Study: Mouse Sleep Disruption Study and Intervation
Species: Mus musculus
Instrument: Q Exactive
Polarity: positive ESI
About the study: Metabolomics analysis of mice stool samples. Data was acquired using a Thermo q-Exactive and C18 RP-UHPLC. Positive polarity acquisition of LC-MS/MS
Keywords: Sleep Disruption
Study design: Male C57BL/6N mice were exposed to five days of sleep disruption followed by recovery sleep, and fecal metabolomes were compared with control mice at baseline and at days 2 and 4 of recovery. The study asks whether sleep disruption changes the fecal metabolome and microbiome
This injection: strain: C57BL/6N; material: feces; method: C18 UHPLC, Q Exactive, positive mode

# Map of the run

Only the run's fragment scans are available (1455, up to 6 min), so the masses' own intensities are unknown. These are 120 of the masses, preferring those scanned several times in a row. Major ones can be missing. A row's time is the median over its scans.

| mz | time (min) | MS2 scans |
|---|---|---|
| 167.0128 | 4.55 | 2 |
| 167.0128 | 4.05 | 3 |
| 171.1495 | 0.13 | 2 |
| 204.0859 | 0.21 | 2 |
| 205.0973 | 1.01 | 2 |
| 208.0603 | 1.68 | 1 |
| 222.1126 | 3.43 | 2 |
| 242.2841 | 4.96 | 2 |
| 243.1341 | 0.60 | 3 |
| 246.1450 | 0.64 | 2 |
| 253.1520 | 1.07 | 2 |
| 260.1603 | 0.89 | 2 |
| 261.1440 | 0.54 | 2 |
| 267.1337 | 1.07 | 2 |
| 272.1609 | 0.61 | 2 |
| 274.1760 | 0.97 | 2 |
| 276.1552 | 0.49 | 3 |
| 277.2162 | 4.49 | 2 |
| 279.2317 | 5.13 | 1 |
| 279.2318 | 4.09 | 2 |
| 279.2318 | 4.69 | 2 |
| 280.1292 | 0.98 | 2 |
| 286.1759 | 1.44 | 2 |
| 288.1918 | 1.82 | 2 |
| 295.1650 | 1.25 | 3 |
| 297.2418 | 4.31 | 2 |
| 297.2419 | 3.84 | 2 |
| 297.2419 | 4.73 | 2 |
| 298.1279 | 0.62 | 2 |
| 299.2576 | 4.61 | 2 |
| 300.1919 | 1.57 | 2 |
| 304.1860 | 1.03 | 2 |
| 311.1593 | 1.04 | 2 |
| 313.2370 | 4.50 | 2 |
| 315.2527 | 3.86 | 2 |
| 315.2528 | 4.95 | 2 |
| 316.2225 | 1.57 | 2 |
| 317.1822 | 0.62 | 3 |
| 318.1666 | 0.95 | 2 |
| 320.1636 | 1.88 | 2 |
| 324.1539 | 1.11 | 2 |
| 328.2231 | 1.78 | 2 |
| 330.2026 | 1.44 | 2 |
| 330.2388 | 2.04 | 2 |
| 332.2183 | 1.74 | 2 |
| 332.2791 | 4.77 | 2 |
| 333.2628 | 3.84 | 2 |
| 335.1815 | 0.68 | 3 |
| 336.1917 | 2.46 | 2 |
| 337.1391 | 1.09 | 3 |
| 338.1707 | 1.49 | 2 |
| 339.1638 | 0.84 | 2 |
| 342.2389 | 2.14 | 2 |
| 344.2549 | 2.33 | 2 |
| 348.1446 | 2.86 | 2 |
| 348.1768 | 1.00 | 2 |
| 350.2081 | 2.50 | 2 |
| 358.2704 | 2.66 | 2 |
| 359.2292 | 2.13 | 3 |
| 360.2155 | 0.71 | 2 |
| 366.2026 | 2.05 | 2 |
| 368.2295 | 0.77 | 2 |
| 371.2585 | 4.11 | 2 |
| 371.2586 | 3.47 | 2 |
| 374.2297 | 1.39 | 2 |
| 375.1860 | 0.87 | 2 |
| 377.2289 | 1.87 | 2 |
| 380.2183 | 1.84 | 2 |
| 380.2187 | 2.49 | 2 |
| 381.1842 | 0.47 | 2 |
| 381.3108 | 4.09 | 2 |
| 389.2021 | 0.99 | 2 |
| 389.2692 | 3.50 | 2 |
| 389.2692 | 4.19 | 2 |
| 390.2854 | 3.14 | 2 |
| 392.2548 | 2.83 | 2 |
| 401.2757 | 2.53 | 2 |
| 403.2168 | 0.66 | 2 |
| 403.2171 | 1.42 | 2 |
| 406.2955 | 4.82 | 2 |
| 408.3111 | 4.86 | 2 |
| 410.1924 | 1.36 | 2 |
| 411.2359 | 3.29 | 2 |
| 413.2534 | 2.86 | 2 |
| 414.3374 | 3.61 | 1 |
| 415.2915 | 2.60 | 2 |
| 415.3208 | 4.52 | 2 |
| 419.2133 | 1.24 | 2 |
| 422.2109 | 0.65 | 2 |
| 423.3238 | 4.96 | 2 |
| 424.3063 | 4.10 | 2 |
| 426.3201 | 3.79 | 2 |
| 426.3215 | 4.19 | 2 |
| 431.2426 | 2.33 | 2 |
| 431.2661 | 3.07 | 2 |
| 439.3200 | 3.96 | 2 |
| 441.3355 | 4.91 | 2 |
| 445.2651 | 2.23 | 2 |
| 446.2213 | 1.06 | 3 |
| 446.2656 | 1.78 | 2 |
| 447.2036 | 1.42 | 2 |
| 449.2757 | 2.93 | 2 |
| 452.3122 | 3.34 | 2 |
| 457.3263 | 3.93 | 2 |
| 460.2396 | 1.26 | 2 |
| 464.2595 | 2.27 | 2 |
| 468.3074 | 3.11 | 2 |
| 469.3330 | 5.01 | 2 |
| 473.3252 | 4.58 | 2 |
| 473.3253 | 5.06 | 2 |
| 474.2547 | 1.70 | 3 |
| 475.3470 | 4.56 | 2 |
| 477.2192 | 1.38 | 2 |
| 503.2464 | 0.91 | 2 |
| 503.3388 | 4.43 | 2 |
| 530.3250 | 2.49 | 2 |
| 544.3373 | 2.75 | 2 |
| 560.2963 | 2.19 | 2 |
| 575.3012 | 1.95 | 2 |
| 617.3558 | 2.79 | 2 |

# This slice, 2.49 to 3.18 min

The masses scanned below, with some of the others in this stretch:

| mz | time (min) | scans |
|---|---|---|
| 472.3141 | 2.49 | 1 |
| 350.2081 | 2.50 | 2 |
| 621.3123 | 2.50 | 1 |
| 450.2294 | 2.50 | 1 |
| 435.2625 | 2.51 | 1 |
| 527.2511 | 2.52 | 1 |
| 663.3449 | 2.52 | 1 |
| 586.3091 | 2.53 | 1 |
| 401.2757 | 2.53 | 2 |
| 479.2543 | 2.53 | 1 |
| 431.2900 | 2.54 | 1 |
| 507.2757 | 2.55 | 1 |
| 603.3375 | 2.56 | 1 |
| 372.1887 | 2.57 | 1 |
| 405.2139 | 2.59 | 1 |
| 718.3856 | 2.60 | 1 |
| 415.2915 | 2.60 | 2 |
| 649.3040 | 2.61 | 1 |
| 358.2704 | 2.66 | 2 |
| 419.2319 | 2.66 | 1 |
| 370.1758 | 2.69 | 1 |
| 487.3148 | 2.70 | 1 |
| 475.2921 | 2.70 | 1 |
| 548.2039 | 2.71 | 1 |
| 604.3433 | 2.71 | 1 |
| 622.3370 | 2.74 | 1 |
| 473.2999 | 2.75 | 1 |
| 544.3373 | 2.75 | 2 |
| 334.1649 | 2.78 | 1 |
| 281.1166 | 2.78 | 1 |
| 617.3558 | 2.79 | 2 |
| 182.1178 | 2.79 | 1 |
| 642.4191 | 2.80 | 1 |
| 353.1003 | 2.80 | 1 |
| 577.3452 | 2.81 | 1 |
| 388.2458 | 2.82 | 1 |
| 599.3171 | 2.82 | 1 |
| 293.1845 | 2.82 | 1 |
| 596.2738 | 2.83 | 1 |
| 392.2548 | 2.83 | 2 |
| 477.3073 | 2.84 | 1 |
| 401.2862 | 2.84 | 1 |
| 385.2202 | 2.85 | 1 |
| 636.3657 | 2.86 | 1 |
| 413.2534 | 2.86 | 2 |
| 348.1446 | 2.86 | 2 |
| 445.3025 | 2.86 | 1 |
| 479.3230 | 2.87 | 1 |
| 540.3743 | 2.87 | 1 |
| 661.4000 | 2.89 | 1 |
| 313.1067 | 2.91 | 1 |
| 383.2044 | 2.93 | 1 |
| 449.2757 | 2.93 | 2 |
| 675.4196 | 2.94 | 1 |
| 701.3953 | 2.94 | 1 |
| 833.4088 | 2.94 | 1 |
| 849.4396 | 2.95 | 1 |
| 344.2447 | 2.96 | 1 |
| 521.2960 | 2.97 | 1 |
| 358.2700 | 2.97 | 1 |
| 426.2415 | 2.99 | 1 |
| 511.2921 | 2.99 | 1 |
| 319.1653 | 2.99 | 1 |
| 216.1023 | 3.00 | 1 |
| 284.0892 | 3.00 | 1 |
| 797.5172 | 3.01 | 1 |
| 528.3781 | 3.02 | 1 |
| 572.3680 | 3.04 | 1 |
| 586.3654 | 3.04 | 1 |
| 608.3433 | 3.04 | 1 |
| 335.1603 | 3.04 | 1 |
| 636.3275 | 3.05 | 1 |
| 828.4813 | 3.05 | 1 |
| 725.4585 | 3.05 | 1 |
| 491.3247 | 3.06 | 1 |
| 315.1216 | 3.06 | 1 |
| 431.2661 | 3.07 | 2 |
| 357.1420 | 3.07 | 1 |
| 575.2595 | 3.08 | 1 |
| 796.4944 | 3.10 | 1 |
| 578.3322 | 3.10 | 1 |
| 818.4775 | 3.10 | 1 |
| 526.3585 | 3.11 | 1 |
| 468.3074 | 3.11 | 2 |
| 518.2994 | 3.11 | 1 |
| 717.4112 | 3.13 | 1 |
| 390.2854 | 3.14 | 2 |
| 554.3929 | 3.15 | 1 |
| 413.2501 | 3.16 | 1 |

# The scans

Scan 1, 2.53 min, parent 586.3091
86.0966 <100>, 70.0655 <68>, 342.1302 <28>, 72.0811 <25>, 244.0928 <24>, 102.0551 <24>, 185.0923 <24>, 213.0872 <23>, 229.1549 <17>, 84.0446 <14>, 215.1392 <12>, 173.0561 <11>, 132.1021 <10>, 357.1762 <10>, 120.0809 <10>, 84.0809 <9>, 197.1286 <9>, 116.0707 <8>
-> Tentatively CCC(C)C(NC(=O)C(CC(=O)O)NC(=O)C(NC(=O)C1CCCN1C(=O)C(N)CCC(=O)O)C(C)CC)C(=O)O or a related isomer (C26H43N5O10, [M+H]+).
Peaks: 70.0655 C4H8N+; 72.0811 C4H10N+; 84.0446 C4H6NO+; 84.0809 C5H10N+; 86.0966 C5H12N+; 102.0551 C4H8NO2+; 116.0707 C5H10NO2+; 132.1021 C6H14NO2+; 173.0561 C6H9N2O4+; 185.0923 C8H13N2O3+; 197.1286 C10H17N2O2+; 213.0872 C9H13N2O4+; 215.1392 C10H19N2O3+; 229.1549 C11H21N2O3+; 244.0928 C9H14N3O5+; 342.1302 C14H20N3O7+

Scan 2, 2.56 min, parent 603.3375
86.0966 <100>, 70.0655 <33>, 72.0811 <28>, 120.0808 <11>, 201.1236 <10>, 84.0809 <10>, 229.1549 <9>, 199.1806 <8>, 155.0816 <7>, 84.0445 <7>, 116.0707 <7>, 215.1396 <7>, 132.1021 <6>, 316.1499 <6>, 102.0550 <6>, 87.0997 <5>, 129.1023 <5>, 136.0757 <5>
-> Appears at about the same time as scan 1, and together they fit one molecule, C26H43N5O10, as [M+H]+ there and [M+NH4]+ here. From this scan alone: Low-mass fragments fit 116.0707 C5H10NO2+, 102.0550 C4H8NO2+, 86.0966 C5H12N+, 84.0809 C5H10N+, 84.0445 C4H6NO+, 72.0811 C4H10N+, 70.0655 C4H8N+. Often a marker: 86.0966 (leucine or isoleucine immonium), 70.0655 (proline immonium); isomers are possible. No confident formula. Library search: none.

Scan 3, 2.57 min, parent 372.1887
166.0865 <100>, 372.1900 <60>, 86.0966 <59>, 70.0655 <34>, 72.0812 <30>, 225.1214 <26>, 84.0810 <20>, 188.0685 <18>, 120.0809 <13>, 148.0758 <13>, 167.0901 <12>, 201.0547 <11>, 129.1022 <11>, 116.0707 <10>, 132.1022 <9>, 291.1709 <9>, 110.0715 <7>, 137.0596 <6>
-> Tentatively Ile-Ala-Phe, CCC(C)C(N)C(=O)NC(C)C(=O)NC(Cc1ccccc1)C(=O)O or a related isomer (C18H27N3O4, [M+Na]+).
Peaks: 70.0655 C4H8N+; 72.0812 C4H10N+; 84.0810 C5H10N+; 86.0966 C5H12N+; 110.0715 C5H8N3+; 116.0707 C5H10NO2+; 132.1022 C6H14NO2+; 137.0596 C8H9O2+; 148.0758 C9H10NO+; 166.0865 C9H12NO2+; 188.0685 C9H11NNaO2+; 201.0547 C12H9O3+; 225.1214 C9H18N2NaO3+; 291.1709 C16H23N2O3+; 372.1900 precursor
Chance of each structure for C18H27N3O4 [M+Na]+: Ile-Ala-Phe, CCC(C)C(N)C(=O)NC(C)C(=O)NC(Cc1ccccc1)C(=O)O 0.11; something else 0.89

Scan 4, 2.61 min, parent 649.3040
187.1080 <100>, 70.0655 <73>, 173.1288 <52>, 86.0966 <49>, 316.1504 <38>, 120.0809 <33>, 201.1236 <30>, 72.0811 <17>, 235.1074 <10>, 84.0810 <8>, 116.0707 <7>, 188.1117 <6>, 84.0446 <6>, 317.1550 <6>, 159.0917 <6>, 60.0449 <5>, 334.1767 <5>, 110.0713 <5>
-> Low-mass fragments fit 159.0917 C10H11N2+, 116.0707 C5H10NO2+, 110.0713 C5H8N3+, 86.0966 C5H12N+, 84.0810 C5H10N+, 84.0446 C4H6NO+, 72.0811 C4H10N+, 70.0655 C4H8N+, 60.0449 C2H6NO+. Often a marker: 86.0966 (leucine or isoleucine immonium), 70.0655 (proline immonium); isomers are possible. Candidate ion formulas, none certain: C26H45N6O13+, score 0.11. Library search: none.

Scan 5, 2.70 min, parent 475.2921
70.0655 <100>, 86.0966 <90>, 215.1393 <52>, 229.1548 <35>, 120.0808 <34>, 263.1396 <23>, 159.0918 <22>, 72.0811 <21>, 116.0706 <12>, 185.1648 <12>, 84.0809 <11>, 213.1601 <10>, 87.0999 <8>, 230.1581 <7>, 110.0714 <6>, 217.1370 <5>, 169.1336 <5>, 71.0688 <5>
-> C25H39N4O5+; most likely C25H38N4O5 as [M+H]+. No structure assigned. Class: Polypeptides. This scan alone may not settle the call.
Peaks: 70.0655 C4H8N+; 72.0811 C4H10N+; 84.0809 C5H10N+; 86.0966 C5H12N+; 110.0714 C5H8N3+; 116.0706 C5H10NO2+; 159.0918 C10H11N2+; 169.1336 C9H17N2O+; 185.1648 C10H21N2O+; 213.1601 C11H21N2O2+; 215.1393 C10H19N2O3+; 229.1548 C11H21N2O3+; 263.1396 C14H19N2O3+
Chance of each structure for C25H38N4O5 [M+H]+: CCC(C)C(N)C(=O)NC(Cc1ccccc1)C(=O)N1CCCC1C(=O)NC(C(=O)O)C(C)C (in silico) 0.11; CCC(C)C(NC(=O)C(N)Cc1ccccc1)C(=O)N1CCCC1C(=O)NC(C(=O)O)C(C)C (in silico) 0.04; something else 0.85

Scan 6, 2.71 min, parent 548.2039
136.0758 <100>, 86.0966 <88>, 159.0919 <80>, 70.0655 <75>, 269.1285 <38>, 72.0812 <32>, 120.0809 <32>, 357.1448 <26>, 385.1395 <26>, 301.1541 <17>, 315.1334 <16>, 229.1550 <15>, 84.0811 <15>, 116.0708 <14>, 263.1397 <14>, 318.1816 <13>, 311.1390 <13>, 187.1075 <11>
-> C29H30N3O8+; most likely C29H29N3O8 as [M+H]+. No structure assigned. Class: Carboxylic acids and derivatives. This scan alone may not settle the call.
Peaks: 70.0655 C4H8N+; 72.0812 C4H10N+; 84.0811 C5H10N+; 86.0966 C5H12N+; 116.0708 C5H10NO2+; 136.0758 C8H10NO+; 159.0919 C10H11N2+; 187.1075 C8H15N2O3+; 229.1550 C11H21N2O3+; 263.1397 C14H19N2O3+; 269.1285 C16H17N2O2+; 301.1541 C17H21N2O3+; 311.1390 C18H19N2O3+; 315.1334 C17H19N2O4+; 318.1816 C17H24N3O3+; 357.1448 C19H21N2O5+; 385.1395 C20H21N2O6+
Chance of each structure for C29H29N3O8 [M+H]+: CC(=O)NC1Cc2cccc(c2)Oc2cc(ccc2O)CC(C(=O)O)NC(=O)C(Cc2ccc(O)cc2)NC1=O 0.33; CC(=O)NC1Cc2ccc(cc2)Oc2cc(ccc2O)CC(C(=O)O)N=C(O)C(Cc2ccc(O)cc2)N=C1O 0.18; something else 0.49

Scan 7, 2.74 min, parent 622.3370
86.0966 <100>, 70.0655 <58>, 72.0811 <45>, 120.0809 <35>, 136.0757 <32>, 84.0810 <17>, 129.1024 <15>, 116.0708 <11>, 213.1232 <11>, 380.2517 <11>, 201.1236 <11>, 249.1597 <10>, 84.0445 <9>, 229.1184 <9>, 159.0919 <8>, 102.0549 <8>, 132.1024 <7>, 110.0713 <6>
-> Low-mass fragments fit 159.0919 C10H11N2+, 132.1024 C6H14NO2+, 116.0708 C5H10NO2+, 102.0549 C4H8NO2+, 86.0966 C5H12N+, 84.0810 C5H10N+, 84.0445 C4H6NO+, 72.0811 C4H10N+, 70.0655 C4H8N+. Often a marker: 86.0966 (leucine or isoleucine immonium), 84.0810 (lysine or pipecolate immonium), 70.0655 (proline immonium); isomers are possible. No confident formula. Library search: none.

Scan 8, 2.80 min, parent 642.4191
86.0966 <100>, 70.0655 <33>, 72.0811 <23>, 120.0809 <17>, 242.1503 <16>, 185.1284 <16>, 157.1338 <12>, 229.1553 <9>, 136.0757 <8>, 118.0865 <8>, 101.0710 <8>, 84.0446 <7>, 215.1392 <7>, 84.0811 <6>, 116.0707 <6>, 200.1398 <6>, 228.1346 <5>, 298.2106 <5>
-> Composition C30H56N7O8+; not identified further. This scan alone may not settle the call.
Peaks: 70.0655 C4H8N+; 72.0811 C4H10N+; 84.0446 C4H6NO+; 84.0811 C5H10N+; 86.0966 C5H12N+; 101.0710 C4H9N2O+; 116.0707 C5H10NO2+; 118.0865 C5H12NO2+; 136.0757 C8H10NO+; 157.1338 C8H17N2O+; 185.1284 C9H17N2O2+; 200.1398 C9H18N3O2+; 215.1392 C10H19N2O3+; 228.1346 C10H18N3O3+; 229.1553 C11H21N2O3+; 242.1503 C11H20N3O3+

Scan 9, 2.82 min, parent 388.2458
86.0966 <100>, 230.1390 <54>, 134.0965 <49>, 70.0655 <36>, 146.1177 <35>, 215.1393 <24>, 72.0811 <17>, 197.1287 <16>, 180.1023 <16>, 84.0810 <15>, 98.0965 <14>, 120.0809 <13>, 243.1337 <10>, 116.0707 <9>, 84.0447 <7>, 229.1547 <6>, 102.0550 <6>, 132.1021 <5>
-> Low-mass fragments fit 134.0965 C9H12N+, 116.0707 C5H10NO2+, 102.0550 C4H8NO2+, 98.0965 C6H12N+, 86.0966 C5H12N+, 84.0810 C5H10N+, 84.0447 C4H6NO+, 72.0811 C4H10N+, 70.0655 C4H8N+. Often a marker: 86.0966 (leucine or isoleucine immonium), 84.0810 (lysine or pipecolate immonium), 70.0655 (proline immonium); isomers are possible. No confident formula. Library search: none.

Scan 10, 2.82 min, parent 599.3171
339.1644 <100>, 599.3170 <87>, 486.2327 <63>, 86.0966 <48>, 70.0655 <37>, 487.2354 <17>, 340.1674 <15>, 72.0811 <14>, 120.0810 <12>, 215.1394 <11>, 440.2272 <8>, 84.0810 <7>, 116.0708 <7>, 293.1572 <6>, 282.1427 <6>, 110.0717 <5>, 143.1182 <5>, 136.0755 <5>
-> C28H44N6NaO7+; most likely C28H44N6O7 as [M+Na]+. No structure assigned.
Peaks: 70.0655 C4H8N+; 72.0811 C4H10N+; 84.0810 C5H10N+; 86.0966 C5H12N+; 110.0717 C5H8N3+; 116.0708 C5H10NO2+; 136.0755 C8H10NO+; 143.1182 C7H15N2O+; 215.1394 C10H19N2O3+; 599.3170 precursor

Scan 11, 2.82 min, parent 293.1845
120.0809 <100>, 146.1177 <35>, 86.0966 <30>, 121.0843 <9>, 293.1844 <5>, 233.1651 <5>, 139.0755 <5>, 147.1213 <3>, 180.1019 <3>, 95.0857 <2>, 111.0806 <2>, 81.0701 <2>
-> C16H25N2O3+; most likely C16H24N2O3 as [M+H]+. No structure assigned.
Peaks: 86.0966 C5H12N+; 139.0755 C8H11O2+; 146.1177 C7H16NO2+; 233.1651 C14H21N2O+; 293.1844 precursor
Chance of each structure for C16H24N2O3 [M+H]+: COC(=O)C(CC(C)C)NC(=O)C(N)Cc1ccccc1 0.46; COC(=O)C(Cc1ccccc1)NC(=O)C(N)CC(C)C 0.07; CCC(C)C(NC(=O)C(N)Cc1ccccc1)C(=O)OC (in silico) 0.03; something else 0.44

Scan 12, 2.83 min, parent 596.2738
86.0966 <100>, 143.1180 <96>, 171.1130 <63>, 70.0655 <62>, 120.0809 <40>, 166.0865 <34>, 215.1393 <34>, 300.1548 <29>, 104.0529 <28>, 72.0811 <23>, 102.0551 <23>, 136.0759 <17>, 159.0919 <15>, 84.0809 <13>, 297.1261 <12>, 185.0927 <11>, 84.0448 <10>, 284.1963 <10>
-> C27H42N5O8S+; most likely C27H41N5O8S as [M+H]+. No structure assigned.
Peaks: 70.0655 C4H8N+; 72.0811 C4H10N+; 84.0448 C4H6NO+; 84.0809 C5H10N+; 86.0966 C5H12N+; 102.0551 C4H8NO2+; 104.0529 C4H10NS+; 136.0759 C8H10NO+; 143.1180 C7H15N2O+; 159.0919 C10H11N2+; 166.0865 C9H12NO2+; 171.1130 C8H15N2O2+; 185.0927 C8H13N2O3+; 215.1393 C10H19N2O3+; 284.1963 C14H26N3O3+
Chance of each structure for C27H41N5O8S [M+H]+: CCC(C)C(NC(=O)CN)C(=O)NC(CCC(=O)O)C(=O)NC(CCSC)C(=O)NC(Cc1ccccc1)C(=O)O (in silico) 0.12; something else 0.88

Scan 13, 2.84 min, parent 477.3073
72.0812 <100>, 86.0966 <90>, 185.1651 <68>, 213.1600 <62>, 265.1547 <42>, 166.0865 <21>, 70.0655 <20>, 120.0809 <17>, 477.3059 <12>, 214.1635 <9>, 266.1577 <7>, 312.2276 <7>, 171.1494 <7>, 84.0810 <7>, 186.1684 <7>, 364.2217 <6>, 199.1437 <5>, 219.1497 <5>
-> C25H41N4O5+; most likely C25H40N4O5 as [M+H]+. No structure assigned. Class: Polypeptides.
Peaks: 70.0655 C4H8N+; 72.0812 C4H10N+; 84.0810 C5H10N+; 86.0966 C5H12N+; 166.0865 C9H12NO2+; 171.1494 C9H19N2O+; 185.1651 C10H21N2O+; 199.1437 C10H19N2O2+; 213.1600 C11H21N2O2+; 219.1497 C13H19N2O+; 265.1547 C14H21N2O3+; 312.2276 C16H30N3O3+; 364.2217 C19H30N3O4+; 477.3059 precursor
Chance of each structure for C25H40N4O5 [M+H]+: CCC(C)C(N)C(=O)NC(C(=O)NC(C(=O)NC(Cc1ccccc1)C(=O)O)C(C)C)C(C)C (in silico) 0.19; CC(C)CC(N)C(=O)NC(C(=O)NC(C(=O)NC(Cc1ccccc1)C(=O)O)C(C)C)C(C)C (in silico) 0.03; something else 0.78

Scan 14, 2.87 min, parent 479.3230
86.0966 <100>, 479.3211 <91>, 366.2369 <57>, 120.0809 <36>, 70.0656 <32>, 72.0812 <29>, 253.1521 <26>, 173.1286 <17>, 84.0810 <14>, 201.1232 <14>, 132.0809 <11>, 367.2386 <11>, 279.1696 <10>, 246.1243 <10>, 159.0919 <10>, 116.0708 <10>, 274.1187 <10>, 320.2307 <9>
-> Best ion formula, uncertain: C23H44N4NaO5+. This ion alone may not settle the call.
Peaks: 70.0656 C4H8N+; 72.0812 C4H10N+; 84.0810 C5H10N+; 86.0966 C5H12N+; 116.0708 C5H10NO2+; 132.0809 C9H10N+; 159.0919 C10H11N2+; 173.1286 C8H17N2O2+; 201.1232 C9H17N2O3+; 320.2307 C16H31N3NaO2+; 479.3211 precursor

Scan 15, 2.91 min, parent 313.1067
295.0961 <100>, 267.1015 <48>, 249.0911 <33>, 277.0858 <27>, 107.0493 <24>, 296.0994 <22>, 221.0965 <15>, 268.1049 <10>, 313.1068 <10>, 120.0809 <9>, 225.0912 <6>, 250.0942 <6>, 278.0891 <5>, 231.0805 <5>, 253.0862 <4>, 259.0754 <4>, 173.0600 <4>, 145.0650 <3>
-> Composition C18H17O5+; not identified further.
Peaks: 107.0493 C7H7O+; 221.0965 C16H13O+; 225.0912 C15H13O2+; 231.0805 C17H11O+; 249.0911 C17H13O2+; 253.0862 C16H13O3+; 267.1015 C17H15O3+; 277.0858 C18H13O3+; 295.0961 C18H15O4+; 313.1068 precursor

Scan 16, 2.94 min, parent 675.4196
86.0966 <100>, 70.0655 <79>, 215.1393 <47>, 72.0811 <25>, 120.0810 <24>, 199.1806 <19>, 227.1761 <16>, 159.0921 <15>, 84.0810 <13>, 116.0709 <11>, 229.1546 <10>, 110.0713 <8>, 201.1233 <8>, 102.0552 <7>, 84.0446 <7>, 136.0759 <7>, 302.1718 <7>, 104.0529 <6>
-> Low-mass fragments fit 159.0921 C10H11N2+, 116.0709 C5H10NO2+, 102.0552 C4H8NO2+, 86.0966 C5H12N+, 84.0810 C5H10N+, 84.0446 C4H6NO+, 72.0811 C4H10N+, 70.0655 C4H8N+. Often a marker: 86.0966 (leucine or isoleucine immonium), 70.0655 (proline immonium); isomers are possible. No confident formula. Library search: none.

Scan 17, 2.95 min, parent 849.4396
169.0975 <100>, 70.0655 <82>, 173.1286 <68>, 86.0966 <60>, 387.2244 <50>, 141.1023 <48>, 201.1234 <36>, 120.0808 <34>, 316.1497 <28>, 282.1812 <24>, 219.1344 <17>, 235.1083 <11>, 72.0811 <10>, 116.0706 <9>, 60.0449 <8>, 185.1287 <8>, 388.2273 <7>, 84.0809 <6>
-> C39H61N8O13+; most likely C39H60N8O13 as [M+H]+. No structure assigned.
Peaks: 60.0449 C2H6NO+; 70.0655 C4H8N+; 72.0811 C4H10N+; 84.0809 C5H10N+; 86.0966 C5H12N+; 116.0706 C5H10NO2+; 141.1023 C7H13N2O+; 169.0975 C8H13N2O2+; 173.1286 C8H17N2O2+; 185.1287 C9H17N2O2+; 201.1234 C9H17N2O3+; 235.1083 C12H15N2O3+; 282.1812 C14H24N3O3+; 316.1497 C13H22N3O6+

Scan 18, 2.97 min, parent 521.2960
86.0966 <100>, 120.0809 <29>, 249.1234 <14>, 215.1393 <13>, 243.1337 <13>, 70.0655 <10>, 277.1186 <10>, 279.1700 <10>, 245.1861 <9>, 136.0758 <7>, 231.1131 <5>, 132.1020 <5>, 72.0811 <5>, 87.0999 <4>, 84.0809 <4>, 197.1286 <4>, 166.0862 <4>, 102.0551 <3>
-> Composition C26H41N4O7+; not identified further.
Peaks: 70.0655 C4H8N+; 72.0811 C4H10N+; 86.0966 C5H12N+; 132.1020 C6H14NO2+; 136.0758 C8H10NO+; 215.1393 C10H19N2O3+; 231.1131 C13H15N2O2+; 243.1337 C11H19N2O4+; 245.1861 C12H25N2O3+; 249.1234 C13H17N2O3+; 277.1186 C14H17N2O4+; 279.1700 C15H23N2O3+

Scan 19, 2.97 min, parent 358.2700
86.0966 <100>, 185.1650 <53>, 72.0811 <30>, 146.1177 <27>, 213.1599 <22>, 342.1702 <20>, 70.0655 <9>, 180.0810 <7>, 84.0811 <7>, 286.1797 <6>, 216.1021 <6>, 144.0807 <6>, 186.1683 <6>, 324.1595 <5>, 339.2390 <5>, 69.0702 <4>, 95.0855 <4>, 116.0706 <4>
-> C18H36N3O4+; most likely C18H35N3O4 as [M+H]+. No structure assigned. Class: Polypeptides.
Peaks: 69.0702 C5H9+; 70.0655 C4H8N+; 72.0811 C4H10N+; 84.0811 C5H10N+; 86.0966 C5H12N+; 95.0855 C7H11+; 116.0706 C5H10NO2+; 144.0807 C10H10N+; 146.1177 C7H16NO2+; 180.0810 C13H10N+; 185.1650 C10H21N2O+; 213.1599 C11H21N2O2+

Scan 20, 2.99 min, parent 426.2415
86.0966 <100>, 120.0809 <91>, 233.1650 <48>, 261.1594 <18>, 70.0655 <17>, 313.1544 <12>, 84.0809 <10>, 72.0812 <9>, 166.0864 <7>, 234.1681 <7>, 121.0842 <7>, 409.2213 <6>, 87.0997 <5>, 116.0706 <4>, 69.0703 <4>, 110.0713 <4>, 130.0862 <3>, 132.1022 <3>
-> C24H32N3O4+; most likely C24H31N3O4 as [M+H]+. No structure assigned.
Peaks: 70.0655 C4H8N+; 72.0812 C4H10N+; 84.0809 C5H10N+; 86.0966 C5H12N+; 166.0864 C9H12NO2+; 233.1650 C14H21N2O+; 261.1594 C15H21N2O2+; 313.1544 C18H21N2O3+
Chance of each structure for C24H31N3O4 [M+H]+: Ile-Phe-Phe, CCC(C)C(N)C(=O)NC(Cc1ccccc1)C(=O)NC(Cc1ccccc1)C(=O)O 0.44; Leu-Phe-Phe, CC(C)CC(N)C(=O)NC(Cc1ccccc1)C(=O)NC(Cc1ccccc1)C(=O)O 0.09; something else 0.47

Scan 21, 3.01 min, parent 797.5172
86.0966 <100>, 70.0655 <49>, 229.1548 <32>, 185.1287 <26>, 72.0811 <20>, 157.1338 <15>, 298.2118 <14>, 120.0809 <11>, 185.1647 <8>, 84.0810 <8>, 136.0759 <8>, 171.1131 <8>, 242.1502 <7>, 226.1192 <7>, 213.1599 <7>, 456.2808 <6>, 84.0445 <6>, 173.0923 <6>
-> C38H69N8O10+; most likely C38H68N8O10 as [M+H]+. No structure assigned.
Peaks: 70.0655 C4H8N+; 72.0811 C4H10N+; 84.0445 C4H6NO+; 84.0810 C5H10N+; 86.0966 C5H12N+; 136.0759 C8H10NO+; 157.1338 C8H17N2O+; 171.1131 C8H15N2O2+; 173.0923 C7H13N2O3+; 185.1287 C9H17N2O2+; 185.1647 C10H21N2O+; 213.1599 C11H21N2O2+; 226.1192 C10H16N3O3+; 229.1548 C11H21N2O3+; 242.1502 C11H20N3O3+; 298.2118 C15H28N3O3+

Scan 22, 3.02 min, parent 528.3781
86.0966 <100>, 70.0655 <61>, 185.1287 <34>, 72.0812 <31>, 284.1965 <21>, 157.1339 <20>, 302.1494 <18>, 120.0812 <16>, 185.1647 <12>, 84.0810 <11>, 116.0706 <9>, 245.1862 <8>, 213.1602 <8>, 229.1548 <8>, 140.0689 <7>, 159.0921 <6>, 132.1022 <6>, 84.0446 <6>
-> C26H50N5O6+; most likely C26H49N5O6 as [M+H]+. No structure assigned.
Peaks: 70.0655 C4H8N+; 72.0812 C4H10N+; 84.0446 C4H6NO+; 84.0810 C5H10N+; 86.0966 C5H12N+; 116.0706 C5H10NO2+; 132.1022 C6H14NO2+; 157.1339 C8H17N2O+; 159.0921 C10H11N2+; 185.1287 C9H17N2O2+; 185.1647 C10H21N2O+; 213.1602 C11H21N2O2+; 229.1548 C11H21N2O3+; 245.1862 C12H25N2O3+; 284.1965 C14H26N3O3+

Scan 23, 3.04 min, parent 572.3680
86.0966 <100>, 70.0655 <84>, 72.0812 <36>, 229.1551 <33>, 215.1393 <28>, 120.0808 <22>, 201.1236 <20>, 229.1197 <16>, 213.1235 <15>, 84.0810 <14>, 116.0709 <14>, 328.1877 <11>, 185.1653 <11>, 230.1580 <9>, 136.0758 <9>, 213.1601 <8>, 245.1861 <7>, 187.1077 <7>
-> Low-mass fragments fit 116.0709 C5H10NO2+, 86.0966 C5H12N+, 84.0810 C5H10N+, 72.0812 C4H10N+, 70.0655 C4H8N+. Often a marker: 86.0966 (leucine or isoleucine immonium), 70.0655 (proline immonium); isomers are possible. No confident formula. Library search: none.

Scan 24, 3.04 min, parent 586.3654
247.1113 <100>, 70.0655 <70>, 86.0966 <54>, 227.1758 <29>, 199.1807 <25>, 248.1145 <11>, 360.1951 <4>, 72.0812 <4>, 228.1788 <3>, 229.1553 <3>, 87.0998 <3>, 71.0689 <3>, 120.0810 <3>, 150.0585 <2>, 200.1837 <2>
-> C28H52N5O6S+; most likely C28H51N5O6S as [M+H]+. No structure assigned. Class: Polypeptides.
Peaks: 70.0655 C4H8N+; 86.0966 C5H12N+; 199.1807 C11H23N2O+; 227.1758 C12H23N2O2+; 360.1951 C16H30N3O4S+

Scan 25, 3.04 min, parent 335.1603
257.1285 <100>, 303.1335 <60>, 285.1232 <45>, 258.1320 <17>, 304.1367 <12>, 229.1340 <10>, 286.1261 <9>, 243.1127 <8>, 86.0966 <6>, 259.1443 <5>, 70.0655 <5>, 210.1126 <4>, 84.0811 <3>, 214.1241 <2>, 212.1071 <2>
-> C17H23N2O5+; most likely C17H22N2O5 as [M+H]+. No structure assigned.
Peaks: 70.0655 C4H8N+; 86.0966 C5H12N+; 229.1340 C14H17N2O+; 243.1127 C14H15N2O2+; 257.1285 C15H17N2O2+; 259.1443 C15H19N2O2+; 285.1232 C16H17N2O3+; 303.1335 C16H19N2O4+

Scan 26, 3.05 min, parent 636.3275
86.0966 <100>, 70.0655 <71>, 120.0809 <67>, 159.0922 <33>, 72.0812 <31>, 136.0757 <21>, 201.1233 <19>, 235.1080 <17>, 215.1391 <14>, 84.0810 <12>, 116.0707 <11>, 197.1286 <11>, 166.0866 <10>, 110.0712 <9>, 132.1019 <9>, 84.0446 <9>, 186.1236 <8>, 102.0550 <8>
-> Best ion formula, uncertain: C30H46N5O10+.
Peaks: 70.0655 C4H8N+; 72.0812 C4H10N+; 84.0446 C4H6NO+; 84.0810 C5H10N+; 86.0966 C5H12N+; 102.0550 C4H8NO2+; 110.0712 C5H8N3+; 116.0707 C5H10NO2+; 132.1019 C6H14NO2+; 136.0757 C8H10NO+; 159.0922 C10H11N2+; 166.0866 C9H12NO2+; 186.1236 C8H16N3O2+; 197.1286 C10H17N2O2+; 201.1233 C9H17N2O3+; 215.1391 C10H19N2O3+; 235.1080 C12H15N2O3+

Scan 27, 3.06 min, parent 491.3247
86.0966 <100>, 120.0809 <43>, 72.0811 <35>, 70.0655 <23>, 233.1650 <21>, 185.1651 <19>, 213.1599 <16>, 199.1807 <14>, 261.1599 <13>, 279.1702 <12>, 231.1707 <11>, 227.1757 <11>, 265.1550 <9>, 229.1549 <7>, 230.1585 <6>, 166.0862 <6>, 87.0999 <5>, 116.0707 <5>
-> C26H43N4O5+; most likely C26H42N4O5 as [M+H]+. No structure assigned. Class: Polypeptides.
Peaks: 70.0655 C4H8N+; 72.0811 C4H10N+; 86.0966 C5H12N+; 116.0707 C5H10NO2+; 166.0862 C9H12NO2+; 185.1651 C10H21N2O+; 199.1807 C11H23N2O+; 213.1599 C11H21N2O2+; 227.1757 C12H23N2O2+; 229.1549 C11H21N2O3+; 231.1707 C11H23N2O3+; 233.1650 C14H21N2O+; 261.1599 C15H21N2O2+; 265.1550 C14H21N2O3+; 279.1702 C15H23N2O3+

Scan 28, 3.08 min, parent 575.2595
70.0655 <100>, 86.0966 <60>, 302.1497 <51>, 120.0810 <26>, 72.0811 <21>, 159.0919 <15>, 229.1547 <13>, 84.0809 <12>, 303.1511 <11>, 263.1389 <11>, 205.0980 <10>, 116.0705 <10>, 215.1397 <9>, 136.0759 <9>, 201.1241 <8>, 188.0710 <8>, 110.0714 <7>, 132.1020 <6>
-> Composition C30H35N6O6+; not identified further.
Peaks: 70.0655 C4H8N+; 72.0811 C4H10N+; 84.0809 C5H10N+; 86.0966 C5H12N+; 110.0714 C5H8N3+; 116.0705 C5H10NO2+; 132.1020 C6H14NO2+; 136.0759 C8H10NO+; 159.0919 C10H11N2+; 188.0710 C11H10NO2+; 201.1241 C9H17N2O3+; 205.0980 C11H13N2O2+; 215.1397 C10H19N2O3+; 229.1547 C11H21N2O3+; 263.1389 C14H19N2O3+; 302.1497 C16H20N3O3+

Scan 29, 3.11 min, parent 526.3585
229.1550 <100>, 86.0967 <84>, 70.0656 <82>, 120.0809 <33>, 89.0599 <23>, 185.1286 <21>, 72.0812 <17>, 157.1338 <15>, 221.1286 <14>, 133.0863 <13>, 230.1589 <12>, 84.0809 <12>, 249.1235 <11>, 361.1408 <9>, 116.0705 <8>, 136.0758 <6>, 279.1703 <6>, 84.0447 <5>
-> C26H48N5O6+; most likely C26H47N5O6 as [M+H]+. No structure assigned.
Peaks: 70.0656 C4H8N+; 72.0812 C4H10N+; 84.0447 C4H6NO+; 84.0809 C5H10N+; 86.0967 C5H12N+; 116.0705 C5H10NO2+; 136.0758 C8H10NO+; 157.1338 C8H17N2O+; 185.1286 C9H17N2O2+; 221.1286 C12H17N2O2+; 229.1550 C11H21N2O3+; 249.1235 C13H17N2O3+; 279.1703 C15H23N2O3+

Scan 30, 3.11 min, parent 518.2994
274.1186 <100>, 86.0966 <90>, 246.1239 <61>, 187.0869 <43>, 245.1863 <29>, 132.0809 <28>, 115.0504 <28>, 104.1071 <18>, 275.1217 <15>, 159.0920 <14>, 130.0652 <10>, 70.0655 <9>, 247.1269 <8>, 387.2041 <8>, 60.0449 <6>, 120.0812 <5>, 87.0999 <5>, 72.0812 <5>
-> C26H40N5O6+; most likely C26H39N5O6 as [M+H]+. No structure assigned.
Peaks: 60.0449 C2H6NO+; 70.0655 C4H8N+; 72.0812 C4H10N+; 86.0966 C5H12N+; 104.1071 C5H14NO+; 115.0504 C4H7N2O2+; 130.0652 C9H8N+; 132.0809 C9H10N+; 159.0920 C10H11N2+; 187.0869 C11H11N2O+; 245.1863 C12H25N2O3+; 246.1239 C13H16N3O2+; 274.1186 C14H16N3O3+; 387.2041 C20H27N4O4+

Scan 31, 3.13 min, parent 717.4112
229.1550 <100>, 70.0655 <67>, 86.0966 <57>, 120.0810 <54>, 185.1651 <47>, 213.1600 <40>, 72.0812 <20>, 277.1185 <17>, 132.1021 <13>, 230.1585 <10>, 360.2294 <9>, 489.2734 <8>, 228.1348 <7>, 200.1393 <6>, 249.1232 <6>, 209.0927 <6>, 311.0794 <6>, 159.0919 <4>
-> Low-mass fragments fit 86.0966 C5H12N+, 72.0812 C4H10N+, 70.0655 C4H8N+. Often a marker: 86.0966 (leucine or isoleucine immonium), 70.0655 (proline immonium); isomers are possible. No confident formula. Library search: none.

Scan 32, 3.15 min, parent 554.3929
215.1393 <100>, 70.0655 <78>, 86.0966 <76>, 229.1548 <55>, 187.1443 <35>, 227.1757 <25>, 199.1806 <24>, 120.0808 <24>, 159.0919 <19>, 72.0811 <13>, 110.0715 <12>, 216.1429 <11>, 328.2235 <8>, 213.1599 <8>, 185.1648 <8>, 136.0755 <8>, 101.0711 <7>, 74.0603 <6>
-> C28H52N5O6+; most likely C28H51N5O6 as [M+H]+. No structure assigned.
Peaks: 70.0655 C4H8N+; 72.0811 C4H10N+; 74.0603 C3H8NO+; 86.0966 C5H12N+; 101.0711 C4H9N2O+; 110.0715 C5H8N3+; 136.0755 C8H10NO+; 159.0919 C10H11N2+; 185.1648 C10H21N2O+; 187.1443 C9H19N2O2+; 199.1806 C11H23N2O+; 213.1599 C11H21N2O2+; 215.1393 C10H19N2O3+; 227.1757 C12H23N2O2+; 229.1548 C11H21N2O3+; 328.2235 C16H30N3O4+

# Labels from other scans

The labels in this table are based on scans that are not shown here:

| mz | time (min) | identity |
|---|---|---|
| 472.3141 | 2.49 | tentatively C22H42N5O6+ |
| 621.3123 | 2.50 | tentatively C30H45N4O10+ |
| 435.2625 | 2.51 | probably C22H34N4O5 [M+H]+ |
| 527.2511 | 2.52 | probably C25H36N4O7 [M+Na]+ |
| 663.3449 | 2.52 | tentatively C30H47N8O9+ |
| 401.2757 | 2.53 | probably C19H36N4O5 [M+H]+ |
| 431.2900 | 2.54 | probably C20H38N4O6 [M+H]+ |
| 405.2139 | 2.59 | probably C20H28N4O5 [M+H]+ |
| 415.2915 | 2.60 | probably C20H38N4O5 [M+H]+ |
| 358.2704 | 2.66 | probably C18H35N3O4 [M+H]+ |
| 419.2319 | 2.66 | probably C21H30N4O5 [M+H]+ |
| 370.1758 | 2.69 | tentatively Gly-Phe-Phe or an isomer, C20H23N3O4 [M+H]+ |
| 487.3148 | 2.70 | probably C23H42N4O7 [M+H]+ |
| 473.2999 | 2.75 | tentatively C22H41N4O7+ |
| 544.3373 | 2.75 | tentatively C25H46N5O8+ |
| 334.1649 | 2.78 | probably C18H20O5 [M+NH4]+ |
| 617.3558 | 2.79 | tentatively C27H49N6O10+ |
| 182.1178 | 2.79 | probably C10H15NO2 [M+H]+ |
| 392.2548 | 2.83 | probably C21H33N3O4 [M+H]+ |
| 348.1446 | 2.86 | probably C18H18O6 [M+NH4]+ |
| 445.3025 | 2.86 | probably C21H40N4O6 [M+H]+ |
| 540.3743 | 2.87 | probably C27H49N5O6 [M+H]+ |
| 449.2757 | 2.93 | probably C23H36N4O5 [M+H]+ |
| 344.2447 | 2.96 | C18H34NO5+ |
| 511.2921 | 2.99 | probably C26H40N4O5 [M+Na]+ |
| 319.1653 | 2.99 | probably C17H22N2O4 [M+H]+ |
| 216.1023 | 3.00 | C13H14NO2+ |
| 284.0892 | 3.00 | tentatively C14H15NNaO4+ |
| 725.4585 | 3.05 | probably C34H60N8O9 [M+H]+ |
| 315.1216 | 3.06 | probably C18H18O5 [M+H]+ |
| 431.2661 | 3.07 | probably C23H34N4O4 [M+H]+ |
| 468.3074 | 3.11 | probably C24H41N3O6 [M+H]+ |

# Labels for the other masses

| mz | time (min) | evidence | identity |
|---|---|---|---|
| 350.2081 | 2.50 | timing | probably [M+H]+ of the molecule that gives 372.1887 (tentatively Ile-Ala-Phe or an isomer) |
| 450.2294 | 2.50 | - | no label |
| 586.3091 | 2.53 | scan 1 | tentatively CCC(C)C(NC(=O)C(CC(=O)O)NC(=O)C(NC(=O)C1CCCN1C(=O)C(N)CCC(=O)O)C(C)CC)C(=O)O or an isomer, C26H43N5O10 [M+H]+ |
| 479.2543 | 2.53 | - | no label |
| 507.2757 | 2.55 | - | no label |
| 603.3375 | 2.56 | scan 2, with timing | probably [M+NH4]+ of the molecule that gives 586.3091 (C26H43N5O10) |
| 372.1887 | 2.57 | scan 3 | tentatively Ile-Ala-Phe or an isomer, C18H27N3O4 [M+Na]+ |
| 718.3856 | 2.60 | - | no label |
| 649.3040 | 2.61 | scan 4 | no label |
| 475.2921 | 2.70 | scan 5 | probably C25H38N4O5 [M+H]+ |
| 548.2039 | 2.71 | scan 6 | probably C29H29N3O8 [M+H]+ |
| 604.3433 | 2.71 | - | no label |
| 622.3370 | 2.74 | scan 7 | no label |
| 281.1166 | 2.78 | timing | probably [M+H-2H2O]+ of the molecule that gives 334.1649 (C18H20O5) |
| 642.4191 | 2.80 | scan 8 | probably C30H56N7O8+ |
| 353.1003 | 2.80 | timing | probably [M+Na]+ of the molecule that gives 348.1446 (C18H18O6) |
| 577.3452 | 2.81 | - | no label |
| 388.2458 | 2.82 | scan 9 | no label |
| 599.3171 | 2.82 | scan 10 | probably C28H44N6O7 [M+Na]+ |
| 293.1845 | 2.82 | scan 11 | probably C16H24N2O3 [M+H]+ |
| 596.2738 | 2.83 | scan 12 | probably C27H41N5O8S [M+H]+ |
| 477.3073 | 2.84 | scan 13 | probably C25H40N4O5 [M+H]+ |
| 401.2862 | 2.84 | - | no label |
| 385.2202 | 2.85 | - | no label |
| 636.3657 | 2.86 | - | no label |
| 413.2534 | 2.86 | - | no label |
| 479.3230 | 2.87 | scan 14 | tentatively C23H44N4NaO5+ |
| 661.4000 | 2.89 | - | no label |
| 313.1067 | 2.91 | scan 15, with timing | probably [M+H-H2O]+ of the molecule that gives 348.1446 (C18H18O6) |
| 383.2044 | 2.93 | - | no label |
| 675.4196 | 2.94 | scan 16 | no label |
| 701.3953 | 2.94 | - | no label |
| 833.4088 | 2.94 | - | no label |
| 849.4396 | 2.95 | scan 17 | probably C39H60N8O13 [M+H]+ |
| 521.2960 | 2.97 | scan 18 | C26H41N4O7+ |
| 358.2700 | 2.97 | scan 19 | probably C18H35N3O4 [M+H]+ |
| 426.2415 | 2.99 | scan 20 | probably C24H31N3O4 [M+H]+ |
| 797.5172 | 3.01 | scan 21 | probably C38H68N8O10 [M+H]+ |
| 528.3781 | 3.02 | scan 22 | probably C26H49N5O6 [M+H]+ |
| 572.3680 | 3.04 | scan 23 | no label |
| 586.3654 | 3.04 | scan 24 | probably C28H51N5O6S [M+H]+ |
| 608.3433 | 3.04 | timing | probably [M+Na]+ of the molecule that gives 586.3654 (C28H51N5O6S) |
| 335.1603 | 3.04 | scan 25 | probably C17H22N2O5 [M+H]+ |
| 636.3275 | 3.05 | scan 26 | tentatively C30H46N5O10+ |
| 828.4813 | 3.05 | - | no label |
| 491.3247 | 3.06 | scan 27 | probably C26H42N4O5 [M+H]+ |
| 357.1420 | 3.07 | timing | probably [M+Na]+ of the molecule that gives 335.1603 (C17H22N2O5) |
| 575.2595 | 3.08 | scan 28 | C30H35N6O6+ |
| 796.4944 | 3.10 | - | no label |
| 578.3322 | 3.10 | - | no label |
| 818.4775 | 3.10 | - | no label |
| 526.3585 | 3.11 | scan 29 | probably C26H47N5O6 [M+H]+ |
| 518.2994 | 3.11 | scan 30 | probably C26H39N5O6 [M+H]+ |
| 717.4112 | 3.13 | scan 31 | no label |
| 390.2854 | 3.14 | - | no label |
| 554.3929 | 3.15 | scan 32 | probably C28H51N5O6 [M+H]+ |
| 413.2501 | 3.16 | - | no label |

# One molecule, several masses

- At 2.53 min, 2 masses probably come from one molecule, tentatively CCC(C)C(NC(=O)C(CC(=O)O)NC(=O)C(NC(=O)C1CCCN1C(=O)C(N)CCC(=O)O)C(C)CC)C(=O)O or an isomer (C26H43N5O10): 586.3091 [M+H]+ and 603.3375 [M+NH4]+.
- At 2.57 min, 2 masses probably come from one molecule, tentatively Ile-Ala-Phe or an isomer (C18H27N3O4): 372.1887 [M+Na]+ and 350.2081 [M+H]+.
- At 2.78 min, 2 masses probably come from one molecule, C18H20O5: 334.1649 [M+NH4]+ and 281.1166 [M+H-2H2O]+.
- At 2.86 min, 3 masses probably come from one molecule, C18H18O6: 348.1446 [M+NH4]+, 353.1003 [M+Na]+ and 313.1067 [M+H-H2O]+.
- At 3.04 min, 2 masses probably come from one molecule, C28H51N5O6S: 586.3654 [M+H]+ and 608.3433 [M+Na]+.
- At 3.04 min, 2 masses probably come from one molecule, C17H22N2O5: 335.1603 [M+H]+ and 357.1420 [M+Na]+.